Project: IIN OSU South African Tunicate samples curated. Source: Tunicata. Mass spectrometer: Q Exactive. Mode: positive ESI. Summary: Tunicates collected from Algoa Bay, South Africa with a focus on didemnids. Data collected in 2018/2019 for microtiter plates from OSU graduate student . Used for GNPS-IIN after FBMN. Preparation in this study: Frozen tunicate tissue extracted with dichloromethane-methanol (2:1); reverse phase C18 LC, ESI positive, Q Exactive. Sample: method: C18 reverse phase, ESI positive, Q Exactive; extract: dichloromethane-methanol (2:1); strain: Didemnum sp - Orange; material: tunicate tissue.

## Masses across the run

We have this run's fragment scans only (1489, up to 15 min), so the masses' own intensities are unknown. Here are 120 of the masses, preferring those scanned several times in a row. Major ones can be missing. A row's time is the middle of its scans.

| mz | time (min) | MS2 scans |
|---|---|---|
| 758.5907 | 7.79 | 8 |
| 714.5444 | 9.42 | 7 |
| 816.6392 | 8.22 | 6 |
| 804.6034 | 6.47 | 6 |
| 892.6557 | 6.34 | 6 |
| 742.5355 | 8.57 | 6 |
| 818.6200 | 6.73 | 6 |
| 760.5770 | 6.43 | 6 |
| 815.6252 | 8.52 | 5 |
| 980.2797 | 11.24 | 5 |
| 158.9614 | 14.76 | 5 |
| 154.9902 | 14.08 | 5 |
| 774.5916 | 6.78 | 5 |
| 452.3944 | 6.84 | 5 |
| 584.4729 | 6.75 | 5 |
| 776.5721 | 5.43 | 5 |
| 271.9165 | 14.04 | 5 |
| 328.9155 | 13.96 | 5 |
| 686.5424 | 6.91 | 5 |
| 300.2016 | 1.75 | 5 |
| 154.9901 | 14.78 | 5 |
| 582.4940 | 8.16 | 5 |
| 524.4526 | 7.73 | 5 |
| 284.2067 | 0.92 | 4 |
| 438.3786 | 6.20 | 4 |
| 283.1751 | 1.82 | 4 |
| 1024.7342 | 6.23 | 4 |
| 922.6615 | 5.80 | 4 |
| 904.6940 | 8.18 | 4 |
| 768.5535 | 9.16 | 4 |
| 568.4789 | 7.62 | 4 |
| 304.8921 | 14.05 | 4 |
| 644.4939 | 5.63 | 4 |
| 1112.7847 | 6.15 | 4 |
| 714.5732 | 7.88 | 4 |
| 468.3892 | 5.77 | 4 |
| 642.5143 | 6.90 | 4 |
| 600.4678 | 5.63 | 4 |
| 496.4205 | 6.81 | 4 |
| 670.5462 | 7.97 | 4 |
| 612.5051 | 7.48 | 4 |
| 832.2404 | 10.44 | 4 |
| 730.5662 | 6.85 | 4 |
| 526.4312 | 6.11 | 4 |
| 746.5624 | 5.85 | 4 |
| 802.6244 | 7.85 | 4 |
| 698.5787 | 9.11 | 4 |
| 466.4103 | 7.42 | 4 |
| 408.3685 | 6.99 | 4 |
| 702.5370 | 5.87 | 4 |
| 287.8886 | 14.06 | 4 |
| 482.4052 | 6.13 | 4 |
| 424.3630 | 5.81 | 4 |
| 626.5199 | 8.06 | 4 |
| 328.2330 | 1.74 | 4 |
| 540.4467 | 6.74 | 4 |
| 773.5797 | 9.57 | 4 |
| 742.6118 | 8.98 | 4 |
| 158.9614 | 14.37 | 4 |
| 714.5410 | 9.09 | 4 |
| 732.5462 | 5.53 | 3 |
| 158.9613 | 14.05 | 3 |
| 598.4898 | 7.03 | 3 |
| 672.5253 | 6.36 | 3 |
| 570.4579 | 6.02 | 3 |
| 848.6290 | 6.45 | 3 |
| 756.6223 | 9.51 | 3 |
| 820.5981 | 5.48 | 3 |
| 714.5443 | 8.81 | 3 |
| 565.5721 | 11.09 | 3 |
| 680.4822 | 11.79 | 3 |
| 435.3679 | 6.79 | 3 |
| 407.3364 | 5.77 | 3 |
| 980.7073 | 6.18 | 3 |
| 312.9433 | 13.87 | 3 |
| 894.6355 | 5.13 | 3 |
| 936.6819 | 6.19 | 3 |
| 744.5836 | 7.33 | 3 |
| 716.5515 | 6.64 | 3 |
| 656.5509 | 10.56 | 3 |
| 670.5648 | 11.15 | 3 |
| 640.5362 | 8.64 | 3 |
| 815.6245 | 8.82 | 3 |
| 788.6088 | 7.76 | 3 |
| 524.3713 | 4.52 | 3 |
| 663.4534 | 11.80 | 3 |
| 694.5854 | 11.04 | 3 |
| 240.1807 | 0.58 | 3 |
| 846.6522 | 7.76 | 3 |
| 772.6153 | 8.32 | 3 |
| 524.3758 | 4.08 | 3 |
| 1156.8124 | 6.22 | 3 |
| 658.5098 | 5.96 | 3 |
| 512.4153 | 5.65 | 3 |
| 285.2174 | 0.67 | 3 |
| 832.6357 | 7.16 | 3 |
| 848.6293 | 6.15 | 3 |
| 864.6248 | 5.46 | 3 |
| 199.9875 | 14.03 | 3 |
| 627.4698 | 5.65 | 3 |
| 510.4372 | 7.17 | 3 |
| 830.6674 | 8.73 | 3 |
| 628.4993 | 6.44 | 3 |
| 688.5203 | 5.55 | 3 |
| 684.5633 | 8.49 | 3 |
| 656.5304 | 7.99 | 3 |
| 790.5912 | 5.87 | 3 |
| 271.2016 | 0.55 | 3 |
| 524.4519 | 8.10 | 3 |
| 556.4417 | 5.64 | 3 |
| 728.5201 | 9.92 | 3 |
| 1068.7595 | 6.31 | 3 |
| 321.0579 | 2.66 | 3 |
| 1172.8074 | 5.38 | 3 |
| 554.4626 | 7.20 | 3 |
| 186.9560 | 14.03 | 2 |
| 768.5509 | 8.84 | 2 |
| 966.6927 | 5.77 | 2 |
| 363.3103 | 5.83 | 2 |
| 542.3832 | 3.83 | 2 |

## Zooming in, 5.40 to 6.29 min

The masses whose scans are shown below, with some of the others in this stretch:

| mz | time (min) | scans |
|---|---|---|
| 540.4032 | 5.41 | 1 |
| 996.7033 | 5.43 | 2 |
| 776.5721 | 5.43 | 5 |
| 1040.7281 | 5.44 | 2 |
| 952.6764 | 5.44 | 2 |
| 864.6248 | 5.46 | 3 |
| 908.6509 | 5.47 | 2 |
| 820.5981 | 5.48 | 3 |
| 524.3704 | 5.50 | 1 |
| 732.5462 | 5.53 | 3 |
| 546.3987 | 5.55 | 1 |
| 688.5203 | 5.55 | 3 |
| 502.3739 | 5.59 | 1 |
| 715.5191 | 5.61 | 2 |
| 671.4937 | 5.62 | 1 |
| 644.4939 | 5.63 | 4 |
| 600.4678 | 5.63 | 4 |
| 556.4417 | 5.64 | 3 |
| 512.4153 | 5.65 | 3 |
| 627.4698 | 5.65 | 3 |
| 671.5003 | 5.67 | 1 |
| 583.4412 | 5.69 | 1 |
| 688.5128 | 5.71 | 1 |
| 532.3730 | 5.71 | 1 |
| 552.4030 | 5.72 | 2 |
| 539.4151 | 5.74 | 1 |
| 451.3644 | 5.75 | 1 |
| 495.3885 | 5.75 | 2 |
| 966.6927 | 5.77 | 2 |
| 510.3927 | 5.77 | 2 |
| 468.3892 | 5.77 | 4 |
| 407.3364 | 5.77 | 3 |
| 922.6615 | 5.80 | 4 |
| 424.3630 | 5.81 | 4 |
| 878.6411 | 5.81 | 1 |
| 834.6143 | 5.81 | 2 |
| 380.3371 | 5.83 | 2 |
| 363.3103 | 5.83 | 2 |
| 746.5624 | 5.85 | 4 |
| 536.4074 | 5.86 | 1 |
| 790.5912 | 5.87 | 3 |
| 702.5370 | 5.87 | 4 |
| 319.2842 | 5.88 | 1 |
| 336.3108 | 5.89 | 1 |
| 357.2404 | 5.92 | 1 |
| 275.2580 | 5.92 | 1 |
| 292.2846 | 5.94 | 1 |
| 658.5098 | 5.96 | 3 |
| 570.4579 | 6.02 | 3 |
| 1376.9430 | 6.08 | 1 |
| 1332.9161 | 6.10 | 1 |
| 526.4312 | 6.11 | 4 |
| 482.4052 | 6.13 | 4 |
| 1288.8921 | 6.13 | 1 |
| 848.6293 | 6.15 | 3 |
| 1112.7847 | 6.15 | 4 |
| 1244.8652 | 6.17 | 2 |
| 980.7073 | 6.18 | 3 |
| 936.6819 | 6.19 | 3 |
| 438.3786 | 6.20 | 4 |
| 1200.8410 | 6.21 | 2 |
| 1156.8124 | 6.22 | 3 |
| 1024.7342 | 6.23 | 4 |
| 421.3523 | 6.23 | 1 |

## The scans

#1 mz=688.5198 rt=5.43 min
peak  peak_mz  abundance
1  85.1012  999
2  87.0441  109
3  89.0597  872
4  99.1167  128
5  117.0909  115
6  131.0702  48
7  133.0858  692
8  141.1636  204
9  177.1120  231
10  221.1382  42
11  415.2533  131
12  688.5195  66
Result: C34H74NO12+; most likely C34H70O12 as [M+NH4]+. No structure assigned. Likely class: Organooxygen compounds.
Ranked candidates for C34H70O12 [M+NH4]+:
46% CCCCCCCCCCCCOCCOCCOCCOCCOCCOCCOCCOCCOCCOCCOCCO
6% CCCCCCCCCCOCC(C)OCC(C)OCCOCCOCCOCCOCCOCCOCCOCCOCCO (in silico)
48% none of these
Peaks:
85.1012 = C6H13+
87.0441 = C4H7O2+
89.0597 = C4H9O2+
99.1167 = C7H15+
117.0909 = C6H13O2+
131.0702 = C6H11O3+
141.1636 = C10H21+
221.1382 = C10H21O5+
415.2533 = C18H39O10+
688.5195 = C34H74NO12+ (precursor)

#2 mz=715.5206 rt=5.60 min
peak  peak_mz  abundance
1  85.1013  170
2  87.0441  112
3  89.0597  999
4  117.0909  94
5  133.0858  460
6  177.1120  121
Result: Composition C36H75O13+; not identified further.
Peaks:
85.1013 = C6H13+
87.0441 = C4H7O2+
89.0597 = C4H9O2+
117.0909 = C6H13O2+

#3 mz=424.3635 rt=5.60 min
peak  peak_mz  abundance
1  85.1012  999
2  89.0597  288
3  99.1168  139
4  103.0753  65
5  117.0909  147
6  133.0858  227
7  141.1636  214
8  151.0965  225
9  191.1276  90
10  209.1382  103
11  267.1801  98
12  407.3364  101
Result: C22H50NO6+; most likely C22H46O6 as [M+NH4]+. No structure assigned.
Ranked candidates for C22H46O6 [M+NH4]+:
17% CCCCCCCCCCOCC(C)OCC(C)OCCOCCOCCO (in silico)
83% none of these
Peaks:
85.1012 = C6H13+
99.1168 = C7H15+
103.0753 = C5H11O2+
117.0909 = C6H13O2+
141.1636 = C10H21+
151.0965 = C6H15O4+
191.1276 = C9H19O4+
209.1382 = C9H21O5+
267.1801 = C12H27O6+
407.3364 = C22H47O6+ loss of NH3

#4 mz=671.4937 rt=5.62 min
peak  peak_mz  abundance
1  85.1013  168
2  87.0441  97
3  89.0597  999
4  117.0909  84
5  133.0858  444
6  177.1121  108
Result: Elutes with scan 1, and together they fit one molecule, C34H70O12, as [M+NH4]+ there and [M+H]+ here. So this ion is probably C34H71O12+.
Peaks:
85.1013 = C6H13+
87.0441 = C4H7O2+
89.0597 = C4H9O2+
117.0909 = C6H13O2+

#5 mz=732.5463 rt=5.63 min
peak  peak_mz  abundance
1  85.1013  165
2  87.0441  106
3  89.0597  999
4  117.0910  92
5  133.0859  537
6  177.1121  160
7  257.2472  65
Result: Tentatively CCCCCCCCCCCCOCCOCCOCCOCCOCCOCCOCCOCCOCCOCCOCCOCCO or a related isomer (C36H74O13, [M+NH4]+).
Peaks:
85.1013 = C6H13+
87.0441 = C4H7O2+
89.0597 = C4H9O2+
117.0910 = C6H13O2+
257.2472 = C16H33O2+

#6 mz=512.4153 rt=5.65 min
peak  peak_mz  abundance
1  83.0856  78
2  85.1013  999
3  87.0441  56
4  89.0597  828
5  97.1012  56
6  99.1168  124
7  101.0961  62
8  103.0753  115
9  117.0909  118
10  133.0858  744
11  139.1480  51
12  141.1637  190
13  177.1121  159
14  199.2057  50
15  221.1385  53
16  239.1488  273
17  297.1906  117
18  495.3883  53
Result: C26H58NO8+; most likely C26H54O8 as [M+NH4]+. No structure assigned.
Ranked candidates for C26H54O8 [M+NH4]+:
19% CCCCCCCCCCOCC(C)OCC(C)OCCOCCOCCOCCOCCO (in silico)
3% Dodecylheptaglycol, CCCCCCCCCCCCOCCOCCOCCOCCOCCOCCOCCO
78% none of these
Peaks:
83.0856 = C6H11+
85.1013 = C6H13+
87.0441 = C4H7O2+
89.0597 = C4H9O2+
97.1012 = C7H13+
99.1168 = C7H15+
101.0961 = C6H13O+
103.0753 = C5H11O2+
117.0909 = C6H13O2+
139.1480 = C10H19+
141.1637 = C10H21+
199.2057 = C13H27O+
221.1385 = C10H21O5+
239.1488 = C10H23O6+
297.1906 = C13H29O7+
495.3883 = C26H55O8+ loss of NH3

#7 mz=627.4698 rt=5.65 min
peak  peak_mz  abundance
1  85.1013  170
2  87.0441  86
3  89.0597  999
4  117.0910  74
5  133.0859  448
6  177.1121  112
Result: Tentatively CCCCCCCCCCCCOCCOCCOCCOCCOCCOCCOCCOCCOCCOCCO or a related isomer (C32H66O11, [M+H]+).
Peaks:
85.1013 = C6H13+
87.0441 = C4H7O2+
89.0597 = C4H9O2+
117.0910 = C6H13O2+

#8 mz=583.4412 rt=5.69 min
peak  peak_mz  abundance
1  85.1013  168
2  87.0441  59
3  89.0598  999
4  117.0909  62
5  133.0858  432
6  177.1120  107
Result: [M+H]+ of C30H62O10; probably Polidocanol, CCCCCCCCCCCCOCCOCCOCCOCCOCCOCCOCCOCCOCCO or a near isomer.
Peaks:
85.1013 = C6H13+
87.0441 = C4H7O2+
89.0598 = C4H9O2+
117.0909 = C6H13O2+

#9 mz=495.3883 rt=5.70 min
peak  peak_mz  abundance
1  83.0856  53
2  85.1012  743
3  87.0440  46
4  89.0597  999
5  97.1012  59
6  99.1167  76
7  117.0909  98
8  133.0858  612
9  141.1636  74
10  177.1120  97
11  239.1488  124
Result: Composition C26H55O8+; not identified further.
Peaks:
83.0856 = C6H11+
85.1012 = C6H13+
87.0440 = C4H7O2+
89.0597 = C4H9O2+
97.1012 = C7H13+
99.1167 = C7H15+
117.0909 = C6H13O2+
141.1636 = C10H21+
239.1488 = C10H23O6+

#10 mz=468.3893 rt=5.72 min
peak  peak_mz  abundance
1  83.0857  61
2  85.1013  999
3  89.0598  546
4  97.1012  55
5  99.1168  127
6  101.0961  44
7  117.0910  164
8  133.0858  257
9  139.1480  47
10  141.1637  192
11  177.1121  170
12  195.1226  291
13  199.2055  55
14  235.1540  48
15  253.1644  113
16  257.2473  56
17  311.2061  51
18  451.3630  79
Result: C24H54NO7+; most likely C24H50O7 as [M+NH4]+. No structure assigned. Likely class: Organooxygen compounds.
Ranked candidates for C24H50O7 [M+NH4]+:
15% CCCCCCCCCCOCC(C)OCC(C)OCCOCCOCCOCCO (in silico)
85% none of these
Peaks:
83.0857 = C6H11+
85.1013 = C6H13+
97.1012 = C7H13+
99.1168 = C7H15+
101.0961 = C6H13O+
117.0910 = C6H13O2+
139.1480 = C10H19+
141.1637 = C10H21+
195.1226 = C8H19O5+
199.2055 = C13H27O+
235.1540 = C11H23O5+
253.1644 = C11H25O6+
257.2473 = C16H33O2+
311.2061 = C14H31O7+
451.3630 = C24H51O7+ loss of NH3

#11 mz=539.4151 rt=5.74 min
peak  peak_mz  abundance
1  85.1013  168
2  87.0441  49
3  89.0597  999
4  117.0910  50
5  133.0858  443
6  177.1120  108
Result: [M+H]+ of C28H58O9; probably Octaethylene glycol monododecyl ether, CCCCCCCCCCCCOCCOCCOCCOCCOCCOCCOCCOCCO or a near isomer. Likely class: Organooxygen compounds.
Peaks:
85.1013 = C6H13+
87.0441 = C4H7O2+
89.0597 = C4H9O2+
117.0910 = C6H13O2+

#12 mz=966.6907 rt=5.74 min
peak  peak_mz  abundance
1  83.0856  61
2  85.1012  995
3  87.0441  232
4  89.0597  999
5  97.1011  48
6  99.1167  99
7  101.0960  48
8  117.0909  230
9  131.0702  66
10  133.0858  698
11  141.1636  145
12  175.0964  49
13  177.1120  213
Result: Tentatively CCCCCCCCCCCCCOCCOCCOCCOCCOCCOCCOCCOCCOCCOCCOCCOCCOCCOCCOCCOCCOCCO or a related isomer (C47H96O18, [M+NH4]+).
Ranked candidates for C47H96O18 [M+NH4]+:
30% CCCCCCCCCCCCCOCCOCCOCCOCCOCCOCCOCCOCCOCCOCCOCCOCCOCCOCCOCCOCCOCCO
11% CC(C)CCCCCCCCCCOCCOCCOCCOCCOCCOCCOCCOCCOCCOCCOCCOCCOCCOCCOCCOCCOCCO
59% none of these
Peaks:
83.0856 = C6H11+
85.1012 = C6H13+
87.0441 = C4H7O2+
89.0597 = C4H9O2+
97.1011 = C7H13+
99.1167 = C7H15+
101.0960 = C6H13O+
117.0909 = C6H13O2+
131.0702 = C6H11O3+
141.1636 = C10H21+
175.0964 = C8H15O4+

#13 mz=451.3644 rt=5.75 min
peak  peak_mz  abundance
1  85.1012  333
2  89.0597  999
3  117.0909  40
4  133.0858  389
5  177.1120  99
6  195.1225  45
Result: Appears at about the same time as scan 10, and the two masses fit one molecule, C24H50O7, as [M+NH4]+ there and [M+H]+ here. Tentatively Hexaethylene glycol monododecyl ether, CCCCCCCCCCCCOCCOCCOCCOCCOCCOCCO or a related isomer (C24H50O7, [M+H]+).
Peaks:
85.1012 = C6H13+
117.0909 = C6H13O2+
195.1225 = C8H19O5+

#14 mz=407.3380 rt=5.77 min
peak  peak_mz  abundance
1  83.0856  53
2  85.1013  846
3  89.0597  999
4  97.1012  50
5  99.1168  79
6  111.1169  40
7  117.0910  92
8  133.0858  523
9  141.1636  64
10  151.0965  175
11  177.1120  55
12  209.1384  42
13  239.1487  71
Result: Comes out with scan 3, and together they fit one molecule, C22H46O6, as [M+NH4]+ there and [M+H]+ here. Level 3: C22H46O6 | [M+H]+ | Laureth-5 or isomer | CCCCCCCCCCCCOCCOCCOCCOCCOCCO Branching and double-bond position are not determined by this spectrum.
Peaks:
83.0856 = C6H11+
85.1013 = C6H13+
97.1012 = C7H13+
99.1168 = C7H15+
111.1169 = C8H15+
117.0910 = C6H13O2+
151.0965 = C6H15O4+
239.1487 = C10H23O6+

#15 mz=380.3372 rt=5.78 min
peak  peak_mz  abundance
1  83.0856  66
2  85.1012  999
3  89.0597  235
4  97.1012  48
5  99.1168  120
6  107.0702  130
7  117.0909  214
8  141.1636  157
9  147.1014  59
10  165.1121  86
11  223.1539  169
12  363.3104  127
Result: C20H46NO5+; most likely C20H42O5 as [M+NH4]+. No structure assigned.
Peaks:
83.0856 = C6H11+
85.1012 = C6H13+
97.1012 = C7H13+
99.1168 = C7H15+
107.0702 = C4H11O3+
117.0909 = C6H13O2+
141.1636 = C10H21+
147.1014 = C7H15O3+
165.1121 = C7H17O4+
223.1539 = C10H23O5+
363.3104 = C20H43O5+ loss of NH3

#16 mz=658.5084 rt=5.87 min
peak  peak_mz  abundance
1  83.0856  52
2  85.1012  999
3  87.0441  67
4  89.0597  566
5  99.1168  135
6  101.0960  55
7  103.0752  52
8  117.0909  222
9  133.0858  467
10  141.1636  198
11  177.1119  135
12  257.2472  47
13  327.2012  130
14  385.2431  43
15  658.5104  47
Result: C33H72NO11+; most likely C33H68O11 as [M+NH4]+. No structure assigned. Likely class: Organooxygen compounds.
Ranked candidates for C33H68O11 [M+NH4]+:
47% CCCCCCCCCCOCC(C)OCC(C)OCC(C)OCCOCCOCCOCCOCCOCCOCCO
3% C13-Alcohol-10-ethoxylate, CCCCCCCCCCCCCOCCOCCOCCOCCOCCOCCOCCOCCOCCOCCO
50% none of these
Peaks:
83.0856 = C6H11+
85.1012 = C6H13+
87.0441 = C4H7O2+
89.0597 = C4H9O2+
99.1168 = C7H15+
101.0960 = C6H13O+
103.0752 = C5H11O2+
117.0909 = C6H13O2+
141.1636 = C10H21+
257.2472 = C16H33O2+
327.2012 = C14H31O8+
385.2431 = C17H37O9+
658.5104 = C33H72NO11+ (precursor)

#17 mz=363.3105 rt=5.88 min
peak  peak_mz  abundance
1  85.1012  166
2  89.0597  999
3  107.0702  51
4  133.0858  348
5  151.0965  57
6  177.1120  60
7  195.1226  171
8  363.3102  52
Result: Appears at about the same time as scan 15, and together they fit one molecule, C20H42O5, as [M+NH4]+ there and [M+H]+ here. That would make the ion C20H43O5+.
Peaks:
85.1012 = C6H13+
107.0702 = C4H11O3+
151.0965 = C6H15O4+
195.1226 = C8H19O5+
363.3102 = C20H43O5+ (precursor)

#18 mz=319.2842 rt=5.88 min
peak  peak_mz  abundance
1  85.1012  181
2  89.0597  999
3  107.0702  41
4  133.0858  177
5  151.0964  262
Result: Triethylene Glycol Monododecyl Ether, C18H38O4, [M+H]+, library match (level 2). SMILES CCCCCCCCCCCCOCCOCCOCCO Chain isomers are possible.
Peaks:
85.1012 = C6H13+
107.0702 = C4H11O3+
151.0964 = C6H15O4+

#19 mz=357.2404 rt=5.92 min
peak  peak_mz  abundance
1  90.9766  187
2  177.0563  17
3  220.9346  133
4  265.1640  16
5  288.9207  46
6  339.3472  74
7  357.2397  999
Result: Elutes with scan 18, and the two masses fit one molecule, C18H38O4, as [M+H]+ there and [M+K]+ here. The ion is then C18H38KO4+.

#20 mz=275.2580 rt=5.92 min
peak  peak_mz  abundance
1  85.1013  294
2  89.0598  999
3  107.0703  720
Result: Composition C16H35O3+; not identified further. Likely class: Organooxygen compounds.
Peaks:
85.1013 = C6H13+
107.0703 = C4H11O3+

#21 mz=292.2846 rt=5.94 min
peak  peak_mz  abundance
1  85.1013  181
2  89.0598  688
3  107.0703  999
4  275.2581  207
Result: Tentatively 2-(2-dodecoxyethoxy)ethanol, CCCCCCCCCCCCOCCOCCO or a related isomer (C16H34O3, [M+NH4]+).
Peaks:
85.1013 = C6H13+
107.0703 = C4H11O3+
275.2581 = C16H35O3+ loss of NH3

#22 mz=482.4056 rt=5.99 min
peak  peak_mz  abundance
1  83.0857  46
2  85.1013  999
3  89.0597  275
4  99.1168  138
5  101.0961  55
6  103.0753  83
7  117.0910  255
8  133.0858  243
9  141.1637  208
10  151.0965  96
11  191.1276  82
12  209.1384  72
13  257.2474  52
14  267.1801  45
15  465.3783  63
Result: Tentatively CCCCCCCCCCCCCOCCOCCOCCOCCOCCOCCO or a related isomer (C25H52O7, [M+NH4]+).
Peaks:
83.0857 = C6H11+
85.1013 = C6H13+
99.1168 = C7H15+
101.0961 = C6H13O+
103.0753 = C5H11O2+
117.0910 = C6H13O2+
141.1637 = C10H21+
151.0965 = C6H15O4+
191.1276 = C9H19O4+
209.1384 = C9H21O5+
257.2474 = C16H33O2+
267.1801 = C12H27O6+
465.3783 = C25H53O7+ loss of NH3

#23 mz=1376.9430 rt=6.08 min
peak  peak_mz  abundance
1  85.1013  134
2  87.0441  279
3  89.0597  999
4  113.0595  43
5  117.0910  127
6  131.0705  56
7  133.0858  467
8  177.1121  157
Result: Low-mass fragments fit 131.0705 C6H11O3+, 117.0910 C6H13O2+, 89.0597 C4H9O2+, 87.0441 C4H7O2+, 85.1013 C6H13+. Formula: undetermined. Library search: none.

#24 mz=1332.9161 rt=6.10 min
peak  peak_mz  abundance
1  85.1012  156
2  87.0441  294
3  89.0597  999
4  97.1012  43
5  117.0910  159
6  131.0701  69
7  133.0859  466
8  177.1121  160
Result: Low-mass fragments fit 131.0701 C6H11O3+, 117.0910 C6H13O2+, 89.0597 C4H9O2+, 87.0441 C4H7O2+, 85.1012 C6H13+. Formula: undetermined. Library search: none.

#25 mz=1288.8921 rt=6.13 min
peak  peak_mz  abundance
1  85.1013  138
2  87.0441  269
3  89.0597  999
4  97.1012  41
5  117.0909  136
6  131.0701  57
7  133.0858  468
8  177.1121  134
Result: Best ion formula, uncertain: C62H130NO25+.
Ranked candidates for C62H126O25 [M+NH4]+:
19% CCCCCCCCCCCCCCOCCOCCOCCOCCOCCOCCOCCOCCOCCOCCOCCOCCOCCOCCOCCOCCOCCOCCOCCOCCOCCOCCOCCOCCO
81% none of these
Peaks:
85.1013 = C6H13+
87.0441 = C4H7O2+
89.0597 = C4H9O2+
97.1012 = C7H13+
117.0909 = C6H13O2+
131.0701 = C6H11O3+

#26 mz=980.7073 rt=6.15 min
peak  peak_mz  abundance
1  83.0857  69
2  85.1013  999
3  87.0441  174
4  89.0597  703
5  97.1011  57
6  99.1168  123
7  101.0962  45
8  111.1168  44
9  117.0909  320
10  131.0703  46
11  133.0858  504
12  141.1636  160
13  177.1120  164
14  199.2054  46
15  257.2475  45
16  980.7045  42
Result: C48H102NO18+; most likely C48H98O18 as [M+NH4]+. No structure assigned. Likely class: Organooxygen compounds.
Ranked candidates for C48H98O18 [M+NH4]+:
12% CCCCCCCCCCOCC(C)OCC(C)OCC(C)OCC(C)OCCOCCOCCOCCOCCOCCOCCOCCOCCOCCOCCOCCOCCO (in silico)
88% none of these
Peaks:
83.0857 = C6H11+
85.1013 = C6H13+
87.0441 = C4H7O2+
89.0597 = C4H9O2+
97.1011 = C7H13+
99.1168 = C7H15+
101.0962 = C6H13O+
111.1168 = C8H15+
117.0909 = C6H13O2+
131.0703 = C6H11O3+
141.1636 = C10H21+
199.2054 = C13H27O+
257.2475 = C16H33O2+
980.7045 = C48H102NO18+ (precursor)

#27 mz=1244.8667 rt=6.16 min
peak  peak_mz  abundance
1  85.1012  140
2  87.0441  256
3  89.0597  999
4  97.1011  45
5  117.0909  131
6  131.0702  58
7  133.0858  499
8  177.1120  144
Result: Tentatively CCCCCCCCCCCCCCOCCOCCOCCOCCOCCOCCOCCOCCOCCOCCOCCOCCOCCOCCOCCOCCOCCOCCOCCOCCOCCOCCOCCO or a related isomer (C60H122O24, [M+NH4]+).
Ranked candidates for C60H122O24 [M+NH4]+:
31% CCCCCCCCCCCCCCOCCOCCOCCOCCOCCOCCOCCOCCOCCOCCOCCOCCOCCOCCOCCOCCOCCOCCOCCOCCOCCOCCOCCO
69% none of these
Peaks:
85.1012 = C6H13+
87.0441 = C4H7O2+
89.0597 = C4H9O2+
97.1011 = C7H13+
117.0909 = C6H13O2+
131.0702 = C6H11O3+

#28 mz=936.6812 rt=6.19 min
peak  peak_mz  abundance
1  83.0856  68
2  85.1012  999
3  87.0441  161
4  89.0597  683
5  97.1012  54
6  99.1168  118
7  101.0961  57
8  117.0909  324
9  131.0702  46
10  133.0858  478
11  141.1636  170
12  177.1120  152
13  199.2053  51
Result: C46H98NO17+; most likely C46H94O17 as [M+NH4]+. No structure assigned. Likely class: Organooxygen compounds.
Ranked candidates for C46H94O17 [M+NH4]+:
16% CCCCCCCCCCOCC(C)OCC(C)OCC(C)OCC(C)OCCOCCOCCOCCOCCOCCOCCOCCOCCOCCOCCOCCO (in silico)
84% none of these
Peaks:
83.0856 = C6H11+
85.1012 = C6H13+
87.0441 = C4H7O2+
89.0597 = C4H9O2+
97.1012 = C7H13+
99.1168 = C7H15+
101.0961 = C6H13O+
117.0909 = C6H13O2+
131.0702 = C6H11O3+
141.1636 = C10H21+
199.2053 = C13H27O+

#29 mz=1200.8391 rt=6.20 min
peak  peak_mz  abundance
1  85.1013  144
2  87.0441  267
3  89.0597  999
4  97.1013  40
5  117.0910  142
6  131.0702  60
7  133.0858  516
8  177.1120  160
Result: Low-mass fragments fit 131.0702 C6H11O3+, 117.0910 C6H13O2+, 89.0597 C4H9O2+, 87.0441 C4H7O2+, 85.1013 C6H13+. Formula: undetermined. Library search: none.

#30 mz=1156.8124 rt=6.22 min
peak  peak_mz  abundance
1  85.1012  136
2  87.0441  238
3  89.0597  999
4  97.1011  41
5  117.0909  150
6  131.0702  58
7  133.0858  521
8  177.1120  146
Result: Low-mass fragments fit 131.0702 C6H11O3+, 117.0909 C6H13O2+, 89.0597 C4H9O2+, 87.0441 C4H7O2+, 85.1012 C6H13+. Formula: undetermined. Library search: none.

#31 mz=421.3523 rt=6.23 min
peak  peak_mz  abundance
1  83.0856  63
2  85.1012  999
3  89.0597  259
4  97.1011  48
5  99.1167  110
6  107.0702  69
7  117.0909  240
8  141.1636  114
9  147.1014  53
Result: C23H49O6+; most likely C23H48O6 as [M+H]+. No structure assigned. Likely class: Organooxygen compounds.
Ranked candidates for C23H48O6 [M+H]+:
19% CCCCCCCCCCOCC(C)OCC(C)OCC(C)OCCOCCO (in silico)
81% none of these
Peaks:
83.0856 = C6H11+
85.1012 = C6H13+
97.1011 = C7H13+
99.1167 = C7H15+
107.0702 = C4H11O3+
117.0909 = C6H13O2+
141.1636 = C10H21+
147.1014 = C7H15O3+

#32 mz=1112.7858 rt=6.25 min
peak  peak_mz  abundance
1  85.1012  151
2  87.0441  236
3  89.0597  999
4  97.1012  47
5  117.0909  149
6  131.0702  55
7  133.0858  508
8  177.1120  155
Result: Tentatively CCCCCCCCCCCCCCOCCOCCOCCOCCOCCOCCOCCOCCOCCOCCOCCOCCOCCOCCOCCOCCOCCOCCOCCOCCO or a related isomer (C54H110O21, [M+NH4]+). Likely class: Organooxygen compounds.
Peaks:
85.1012 = C6H13+
87.0441 = C4H7O2+
89.0597 = C4H9O2+
97.1012 = C7H13+
117.0909 = C6H13O2+
131.0702 = C6H11O3+

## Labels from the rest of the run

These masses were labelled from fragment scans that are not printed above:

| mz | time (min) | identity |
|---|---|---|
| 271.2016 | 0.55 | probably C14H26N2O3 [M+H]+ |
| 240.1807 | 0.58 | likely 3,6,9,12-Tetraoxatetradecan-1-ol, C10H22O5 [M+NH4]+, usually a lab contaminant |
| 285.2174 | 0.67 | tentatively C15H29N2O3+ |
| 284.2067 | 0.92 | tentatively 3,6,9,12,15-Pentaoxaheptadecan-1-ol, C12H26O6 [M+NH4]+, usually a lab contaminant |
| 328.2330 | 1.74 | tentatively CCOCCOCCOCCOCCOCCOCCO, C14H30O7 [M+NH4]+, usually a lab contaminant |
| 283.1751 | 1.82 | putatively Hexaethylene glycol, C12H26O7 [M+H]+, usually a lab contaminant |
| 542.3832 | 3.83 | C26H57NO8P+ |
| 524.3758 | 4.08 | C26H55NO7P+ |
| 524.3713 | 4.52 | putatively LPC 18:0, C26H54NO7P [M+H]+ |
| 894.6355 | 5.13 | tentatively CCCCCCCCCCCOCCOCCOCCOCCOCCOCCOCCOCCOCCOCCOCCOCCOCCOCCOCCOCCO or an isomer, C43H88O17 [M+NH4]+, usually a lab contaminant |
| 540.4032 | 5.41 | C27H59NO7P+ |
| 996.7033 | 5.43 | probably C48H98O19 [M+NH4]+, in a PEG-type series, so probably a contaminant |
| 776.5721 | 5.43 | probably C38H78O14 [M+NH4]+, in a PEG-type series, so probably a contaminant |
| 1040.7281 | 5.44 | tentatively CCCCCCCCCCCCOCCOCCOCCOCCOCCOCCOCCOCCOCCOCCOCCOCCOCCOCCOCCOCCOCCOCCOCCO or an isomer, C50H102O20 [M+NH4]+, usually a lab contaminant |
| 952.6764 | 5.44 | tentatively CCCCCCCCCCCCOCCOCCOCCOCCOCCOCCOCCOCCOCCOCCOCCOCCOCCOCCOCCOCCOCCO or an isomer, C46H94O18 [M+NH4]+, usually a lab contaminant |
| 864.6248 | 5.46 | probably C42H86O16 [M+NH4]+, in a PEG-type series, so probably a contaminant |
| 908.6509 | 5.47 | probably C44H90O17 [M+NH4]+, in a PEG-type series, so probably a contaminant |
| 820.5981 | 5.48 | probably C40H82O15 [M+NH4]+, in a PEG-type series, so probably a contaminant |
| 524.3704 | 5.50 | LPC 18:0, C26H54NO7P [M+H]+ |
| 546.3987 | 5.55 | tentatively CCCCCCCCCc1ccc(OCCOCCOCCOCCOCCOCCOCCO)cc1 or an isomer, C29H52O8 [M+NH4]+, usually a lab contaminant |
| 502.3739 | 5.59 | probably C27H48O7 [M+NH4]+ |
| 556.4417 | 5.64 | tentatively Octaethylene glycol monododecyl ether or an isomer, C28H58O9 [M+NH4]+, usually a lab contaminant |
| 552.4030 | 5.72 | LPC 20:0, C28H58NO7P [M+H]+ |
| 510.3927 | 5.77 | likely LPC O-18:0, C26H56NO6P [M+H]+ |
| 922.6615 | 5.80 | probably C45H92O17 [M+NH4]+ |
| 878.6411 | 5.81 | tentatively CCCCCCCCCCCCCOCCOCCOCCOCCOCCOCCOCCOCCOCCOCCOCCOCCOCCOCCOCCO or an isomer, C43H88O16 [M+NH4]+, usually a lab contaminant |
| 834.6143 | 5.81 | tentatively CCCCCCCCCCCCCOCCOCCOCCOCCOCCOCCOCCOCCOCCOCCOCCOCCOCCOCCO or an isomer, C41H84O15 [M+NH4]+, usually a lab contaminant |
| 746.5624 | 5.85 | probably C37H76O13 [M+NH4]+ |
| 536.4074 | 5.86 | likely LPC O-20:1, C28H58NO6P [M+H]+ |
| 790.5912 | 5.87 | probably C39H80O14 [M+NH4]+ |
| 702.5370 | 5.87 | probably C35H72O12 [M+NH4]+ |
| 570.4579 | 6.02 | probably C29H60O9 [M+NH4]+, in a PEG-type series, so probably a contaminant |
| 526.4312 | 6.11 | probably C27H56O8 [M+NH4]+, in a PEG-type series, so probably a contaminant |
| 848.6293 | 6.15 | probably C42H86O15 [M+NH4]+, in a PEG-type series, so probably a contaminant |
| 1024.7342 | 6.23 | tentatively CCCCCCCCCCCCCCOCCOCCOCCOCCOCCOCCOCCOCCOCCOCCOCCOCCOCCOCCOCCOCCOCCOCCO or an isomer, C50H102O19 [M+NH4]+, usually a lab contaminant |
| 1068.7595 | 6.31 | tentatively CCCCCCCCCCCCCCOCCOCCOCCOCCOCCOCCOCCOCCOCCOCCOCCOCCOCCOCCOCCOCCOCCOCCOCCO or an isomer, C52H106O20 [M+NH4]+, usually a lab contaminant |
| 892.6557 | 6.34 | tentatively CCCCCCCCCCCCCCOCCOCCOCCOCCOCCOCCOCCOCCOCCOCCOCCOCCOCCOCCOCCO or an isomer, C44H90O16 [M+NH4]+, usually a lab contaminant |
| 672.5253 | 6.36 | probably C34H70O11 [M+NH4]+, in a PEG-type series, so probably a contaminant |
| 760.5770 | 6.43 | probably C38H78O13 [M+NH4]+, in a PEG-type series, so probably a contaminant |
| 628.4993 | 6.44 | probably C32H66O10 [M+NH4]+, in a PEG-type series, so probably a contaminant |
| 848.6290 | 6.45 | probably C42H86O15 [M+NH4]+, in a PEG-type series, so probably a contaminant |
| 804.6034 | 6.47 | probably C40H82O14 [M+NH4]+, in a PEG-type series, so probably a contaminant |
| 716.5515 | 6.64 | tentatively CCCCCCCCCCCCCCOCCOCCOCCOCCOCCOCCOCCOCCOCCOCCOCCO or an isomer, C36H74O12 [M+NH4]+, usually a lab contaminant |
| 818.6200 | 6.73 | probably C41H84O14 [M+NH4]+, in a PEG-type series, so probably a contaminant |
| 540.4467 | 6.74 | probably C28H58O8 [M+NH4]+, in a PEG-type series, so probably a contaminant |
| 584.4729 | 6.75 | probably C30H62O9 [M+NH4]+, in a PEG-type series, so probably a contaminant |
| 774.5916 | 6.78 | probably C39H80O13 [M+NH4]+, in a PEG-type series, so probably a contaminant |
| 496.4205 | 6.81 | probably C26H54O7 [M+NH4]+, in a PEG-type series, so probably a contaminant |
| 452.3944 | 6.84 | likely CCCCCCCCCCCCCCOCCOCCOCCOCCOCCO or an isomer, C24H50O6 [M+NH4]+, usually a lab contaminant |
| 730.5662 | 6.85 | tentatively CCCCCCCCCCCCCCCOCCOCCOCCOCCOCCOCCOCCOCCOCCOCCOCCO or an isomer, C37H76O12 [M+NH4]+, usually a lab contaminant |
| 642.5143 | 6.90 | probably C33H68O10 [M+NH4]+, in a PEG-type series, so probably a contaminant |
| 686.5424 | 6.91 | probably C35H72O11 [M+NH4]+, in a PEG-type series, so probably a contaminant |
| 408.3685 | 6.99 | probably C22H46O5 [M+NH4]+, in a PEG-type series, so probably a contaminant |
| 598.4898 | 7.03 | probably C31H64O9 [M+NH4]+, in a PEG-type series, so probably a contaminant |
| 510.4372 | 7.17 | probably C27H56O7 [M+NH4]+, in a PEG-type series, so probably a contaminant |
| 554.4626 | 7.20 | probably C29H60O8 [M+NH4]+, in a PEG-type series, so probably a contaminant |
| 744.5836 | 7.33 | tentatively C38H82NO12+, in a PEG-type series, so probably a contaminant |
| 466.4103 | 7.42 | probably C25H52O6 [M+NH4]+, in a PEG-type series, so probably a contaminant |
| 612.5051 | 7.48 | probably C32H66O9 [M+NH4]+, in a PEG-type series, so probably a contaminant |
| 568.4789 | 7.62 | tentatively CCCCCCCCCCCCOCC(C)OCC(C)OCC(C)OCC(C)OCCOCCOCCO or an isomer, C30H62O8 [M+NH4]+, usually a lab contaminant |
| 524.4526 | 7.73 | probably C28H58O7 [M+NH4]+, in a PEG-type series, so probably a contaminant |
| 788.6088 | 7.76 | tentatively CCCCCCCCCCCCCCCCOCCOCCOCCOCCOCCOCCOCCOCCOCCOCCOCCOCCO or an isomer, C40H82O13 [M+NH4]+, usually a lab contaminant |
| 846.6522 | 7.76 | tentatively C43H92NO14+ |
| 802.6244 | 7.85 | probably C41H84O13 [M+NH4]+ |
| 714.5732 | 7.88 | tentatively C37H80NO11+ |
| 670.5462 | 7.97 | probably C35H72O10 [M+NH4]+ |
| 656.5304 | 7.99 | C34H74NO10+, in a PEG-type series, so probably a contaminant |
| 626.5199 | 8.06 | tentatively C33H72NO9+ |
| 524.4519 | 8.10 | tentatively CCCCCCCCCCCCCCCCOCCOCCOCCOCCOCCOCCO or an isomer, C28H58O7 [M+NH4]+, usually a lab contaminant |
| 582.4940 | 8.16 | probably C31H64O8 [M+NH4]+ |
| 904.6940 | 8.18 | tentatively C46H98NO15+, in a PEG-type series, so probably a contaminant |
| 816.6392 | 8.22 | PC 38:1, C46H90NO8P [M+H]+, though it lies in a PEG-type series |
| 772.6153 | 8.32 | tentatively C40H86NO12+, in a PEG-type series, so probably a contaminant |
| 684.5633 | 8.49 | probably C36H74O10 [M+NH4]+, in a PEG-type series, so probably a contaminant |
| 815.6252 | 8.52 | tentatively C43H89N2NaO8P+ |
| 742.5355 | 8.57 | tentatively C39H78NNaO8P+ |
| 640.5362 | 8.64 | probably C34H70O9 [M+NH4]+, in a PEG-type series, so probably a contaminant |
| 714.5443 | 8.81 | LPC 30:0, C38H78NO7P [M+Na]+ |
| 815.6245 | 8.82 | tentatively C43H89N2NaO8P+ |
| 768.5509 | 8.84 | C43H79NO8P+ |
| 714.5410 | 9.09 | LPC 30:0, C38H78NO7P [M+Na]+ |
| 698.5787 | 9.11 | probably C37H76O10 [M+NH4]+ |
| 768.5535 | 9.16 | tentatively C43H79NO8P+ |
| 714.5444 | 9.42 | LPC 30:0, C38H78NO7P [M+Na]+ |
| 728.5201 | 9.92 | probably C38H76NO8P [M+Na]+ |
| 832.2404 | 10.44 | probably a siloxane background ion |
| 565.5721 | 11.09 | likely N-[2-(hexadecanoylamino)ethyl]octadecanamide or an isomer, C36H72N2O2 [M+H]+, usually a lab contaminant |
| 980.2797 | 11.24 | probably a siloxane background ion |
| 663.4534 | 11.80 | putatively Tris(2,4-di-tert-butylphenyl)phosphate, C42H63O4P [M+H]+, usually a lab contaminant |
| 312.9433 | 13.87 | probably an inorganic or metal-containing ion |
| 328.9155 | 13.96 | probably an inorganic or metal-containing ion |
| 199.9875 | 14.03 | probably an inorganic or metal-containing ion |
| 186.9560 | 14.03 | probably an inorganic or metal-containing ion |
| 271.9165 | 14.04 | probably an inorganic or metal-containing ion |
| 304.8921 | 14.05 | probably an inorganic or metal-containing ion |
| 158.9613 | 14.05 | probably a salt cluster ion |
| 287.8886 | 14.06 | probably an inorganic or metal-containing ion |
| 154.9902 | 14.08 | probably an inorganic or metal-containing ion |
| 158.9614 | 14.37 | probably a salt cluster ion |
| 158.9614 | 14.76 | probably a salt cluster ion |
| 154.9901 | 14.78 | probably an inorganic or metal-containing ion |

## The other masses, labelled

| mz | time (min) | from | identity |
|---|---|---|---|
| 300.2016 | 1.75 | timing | probably [M+NH4]+ of the molecule that gives 283.1751 (putatively Hexaethylene glycol), usually a lab contaminant |
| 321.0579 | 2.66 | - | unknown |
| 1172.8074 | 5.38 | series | likely a PEG-type polymer or detergent, one of a series 44.026 Da apart in neutral mass |
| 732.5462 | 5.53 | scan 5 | tentatively CCCCCCCCCCCCOCCOCCOCCOCCOCCOCCOCCOCCOCCOCCOCCOCCO or an isomer, C36H74O13 [M+NH4]+, usually a lab contaminant |
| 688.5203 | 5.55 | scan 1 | probably C34H70O12 [M+NH4]+, in a PEG-type series, so probably a contaminant |
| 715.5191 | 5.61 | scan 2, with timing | probably [M+H]+ of the molecule that gives 732.5462 (C36H74O13), usually a lab contaminant |
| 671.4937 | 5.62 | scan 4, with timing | probably [M+H]+ of the molecule that gives 688.5203 (C34H70O12), in a PEG-type series, so probably a contaminant |
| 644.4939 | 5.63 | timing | probably [M+NH4]+ of the molecule that gives 627.4698 (tentatively CCCCCCCCCCCCOCCOCCOCCOCCOCCOCCOCCOCCOCCOCCO or an isomer), usually a lab contaminant |
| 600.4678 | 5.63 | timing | probably [M+NH4]+ of the molecule that gives 583.4412 (likely Polidocanol or an isomer), usually a lab contaminant |
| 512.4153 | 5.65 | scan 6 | probably C26H54O8 [M+NH4]+, in a PEG-type series, so probably a contaminant |
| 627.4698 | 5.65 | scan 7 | tentatively CCCCCCCCCCCCOCCOCCOCCOCCOCCOCCOCCOCCOCCOCCO or an isomer, C32H66O11 [M+H]+, usually a lab contaminant |
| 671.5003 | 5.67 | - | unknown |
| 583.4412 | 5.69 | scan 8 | likely Polidocanol or an isomer, C30H62O10 [M+H]+, usually a lab contaminant |
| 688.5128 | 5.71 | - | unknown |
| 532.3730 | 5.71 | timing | probably [M+Na]+ of the molecule that gives 510.3927 (likely LPC O-18:0) |
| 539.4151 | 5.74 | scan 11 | likely Octaethylene glycol monododecyl ether or an isomer, C28H58O9 [M+H]+, usually a lab contaminant |
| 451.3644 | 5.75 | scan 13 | tentatively Hexaethylene glycol monododecyl ether or an isomer, C24H50O7 [M+H]+, usually a lab contaminant |
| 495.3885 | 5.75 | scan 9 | C26H55O8+ |
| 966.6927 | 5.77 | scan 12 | tentatively CCCCCCCCCCCCCOCCOCCOCCOCCOCCOCCOCCOCCOCCOCCOCCOCCOCCOCCOCCOCCOCCO or an isomer, C47H96O18 [M+NH4]+, usually a lab contaminant |
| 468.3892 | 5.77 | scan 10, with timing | probably [M+NH4]+ of the molecule that gives 451.3644 (tentatively Hexaethylene glycol monododecyl ether or an isomer), usually a lab contaminant |
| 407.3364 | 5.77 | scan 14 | tentatively Laureth-5 or an isomer, C22H46O6 [M+H]+, usually a lab contaminant |
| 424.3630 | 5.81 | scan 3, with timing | probably [M+NH4]+ of the molecule that gives 407.3364 (tentatively Laureth-5 or an isomer), usually a lab contaminant |
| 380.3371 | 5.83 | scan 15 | probably C20H42O5 [M+NH4]+, in a PEG-type series, so probably a contaminant |
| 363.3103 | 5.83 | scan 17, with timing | probably [M+H]+ of the molecule that gives 380.3371 (C20H42O5), in a PEG-type series, so probably a contaminant |
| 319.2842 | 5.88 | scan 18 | putatively Triethylene Glycol Monododecyl Ether or an isomer, C18H38O4 [M+H]+, usually a lab contaminant |
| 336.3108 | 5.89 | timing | probably [M+NH4]+ of the molecule that gives 319.2842 (putatively Triethylene Glycol Monododecyl Ether or an isomer), usually a lab contaminant |
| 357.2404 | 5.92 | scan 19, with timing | probably [M+K]+ of the molecule that gives 319.2842 (putatively Triethylene Glycol Monododecyl Ether or an isomer), usually a lab contaminant |
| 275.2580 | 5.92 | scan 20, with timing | probably [M+H]+ of the molecule that gives 292.2846 (tentatively 2-(2-dodecoxyethoxy)ethanol or an isomer), usually a lab contaminant |
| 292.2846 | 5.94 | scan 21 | tentatively 2-(2-dodecoxyethoxy)ethanol or an isomer, C16H34O3 [M+NH4]+, usually a lab contaminant |
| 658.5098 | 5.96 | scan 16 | probably C33H68O11 [M+NH4]+ |
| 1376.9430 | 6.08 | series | likely a PEG-type polymer or detergent, one of a series 44.026 Da apart in neutral mass |
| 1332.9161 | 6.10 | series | likely a PEG-type polymer or detergent, one of a series 44.026 Da apart in neutral mass |
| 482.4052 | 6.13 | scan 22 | tentatively CCCCCCCCCCCCCOCCOCCOCCOCCOCCOCCO or an isomer, C25H52O7 [M+NH4]+, usually a lab contaminant |
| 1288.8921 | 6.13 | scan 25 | tentatively C62H130NO25+, in a PEG-type series, so probably a contaminant |
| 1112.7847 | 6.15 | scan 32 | tentatively CCCCCCCCCCCCCCOCCOCCOCCOCCOCCOCCOCCOCCOCCOCCOCCOCCOCCOCCOCCOCCOCCOCCOCCOCCO or an isomer, C54H110O21 [M+NH4]+, usually a lab contaminant |
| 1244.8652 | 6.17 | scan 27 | tentatively CCCCCCCCCCCCCCOCCOCCOCCOCCOCCOCCOCCOCCOCCOCCOCCOCCOCCOCCOCCOCCOCCOCCOCCOCCOCCOCCOCCO or an isomer, C60H122O24 [M+NH4]+, usually a lab contaminant |
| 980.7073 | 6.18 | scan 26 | probably C48H98O18 [M+NH4]+, in a PEG-type series, so probably a contaminant |
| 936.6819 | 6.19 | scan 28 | probably C46H94O17 [M+NH4]+, in a PEG-type series, so probably a contaminant |
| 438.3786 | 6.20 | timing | probably [M+NH4]+ of the molecule that gives 421.3523 (C23H48O6) |
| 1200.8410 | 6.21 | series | likely a PEG-type polymer or detergent, one of a series 44.026 Da apart in neutral mass |
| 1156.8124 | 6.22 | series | likely a PEG-type polymer or detergent, one of a series 44.026 Da apart in neutral mass |
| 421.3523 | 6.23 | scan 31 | probably C23H48O6 [M+H]+ |
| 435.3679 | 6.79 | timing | probably [M+H]+ of the molecule that gives 452.3944 (likely CCCCCCCCCCCCCCOCCOCCOCCOCCOCCO or an isomer), usually a lab contaminant |
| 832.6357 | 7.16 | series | likely a PEG-type polymer or detergent, one of a series 44.026 Da apart in neutral mass |
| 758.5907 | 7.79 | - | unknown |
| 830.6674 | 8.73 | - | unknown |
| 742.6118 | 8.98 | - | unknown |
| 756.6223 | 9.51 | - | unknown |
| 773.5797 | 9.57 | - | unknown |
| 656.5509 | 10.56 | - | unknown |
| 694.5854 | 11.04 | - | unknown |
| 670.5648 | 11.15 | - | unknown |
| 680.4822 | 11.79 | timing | probably [M+NH4]+ of the molecule that gives 663.4534 (putatively Tris(2,4-di-tert-butylphenyl)phosphate), usually a lab contaminant |

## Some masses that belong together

- At 1.82 min, 2 masses probably come from one molecule, putatively Hexaethylene glycol (C12H26O7), usually a lab contaminant: 283.1751 [M+H]+ and 300.2016 [M+NH4]+.
- At 5.53 min, 2 masses probably come from one molecule, tentatively CCCCCCCCCCCCOCCOCCOCCOCCOCCOCCOCCOCCOCCOCCOCCOCCO or an isomer (C36H74O13), usually a lab contaminant: 732.5462 [M+NH4]+ and 715.5191 [M+H]+.
- At 5.55 min, 2 masses probably come from one molecule, C34H70O12, in a PEG-type series, so probably a contaminant: 688.5203 [M+NH4]+ and 671.4937 [M+H]+.
- At 5.65 min, 2 masses probably come from one molecule, tentatively CCCCCCCCCCCCOCCOCCOCCOCCOCCOCCOCCOCCOCCOCCO or an isomer (C32H66O11), usually a lab contaminant: 627.4698 [M+H]+ and 644.4939 [M+NH4]+.
- At 5.69 min, 2 masses probably come from one molecule, likely Polidocanol or an isomer (C30H62O10), usually a lab contaminant: 583.4412 [M+H]+ and 600.4678 [M+NH4]+.
- At 5.75 min, 2 masses probably come from one molecule, tentatively Hexaethylene glycol monododecyl ether or an isomer (C24H50O7), usually a lab contaminant: 451.3644 [M+H]+ and 468.3892 [M+NH4]+.
- At 5.77 min, 2 masses probably come from one molecule, likely LPC O-18:0 (C26H56NO6P): 510.3927 [M+H]+ and 532.3730 [M+Na]+.
- At 5.77 min, 2 masses probably come from one molecule, tentatively Laureth-5 or an isomer (C22H46O6), usually a lab contaminant: 407.3364 [M+H]+ and 424.3630 [M+NH4]+.
- At 5.83 min, 2 masses probably come from one molecule, C20H42O5, in a PEG-type series, so probably a contaminant: 380.3371 [M+NH4]+ and 363.3103 [M+H]+.
- At 5.88 min, 3 masses probably come from one molecule, putatively Triethylene Glycol Monododecyl Ether or an isomer (C18H38O4), usually a lab contaminant: 319.2842 [M+H]+, 336.3108 [M+NH4]+ and 357.2404 [M+K]+.
- At 5.94 min, 2 masses probably come from one molecule, tentatively 2-(2-dodecoxyethoxy)ethanol or an isomer (C16H34O3), usually a lab contaminant: 292.2846 [M+NH4]+ and 275.2580 [M+H]+.
- At 6.23 min, 2 masses probably come from one molecule, C23H48O6: 421.3523 [M+H]+ and 438.3786 [M+NH4]+.
- At 6.84 min, 2 masses probably come from one molecule, likely CCCCCCCCCCCCCCOCCOCCOCCOCCOCCO or an isomer (C24H50O6), usually a lab contaminant: 452.3944 [M+NH4]+ and 435.3679 [M+H]+.
- At 11.80 min, 2 masses probably come from one molecule, putatively Tris(2,4-di-tert-butylphenyl)phosphate (C42H63O4P), usually a lab contaminant: 663.4534 [M+H]+ and 680.4822 [M+NH4]+.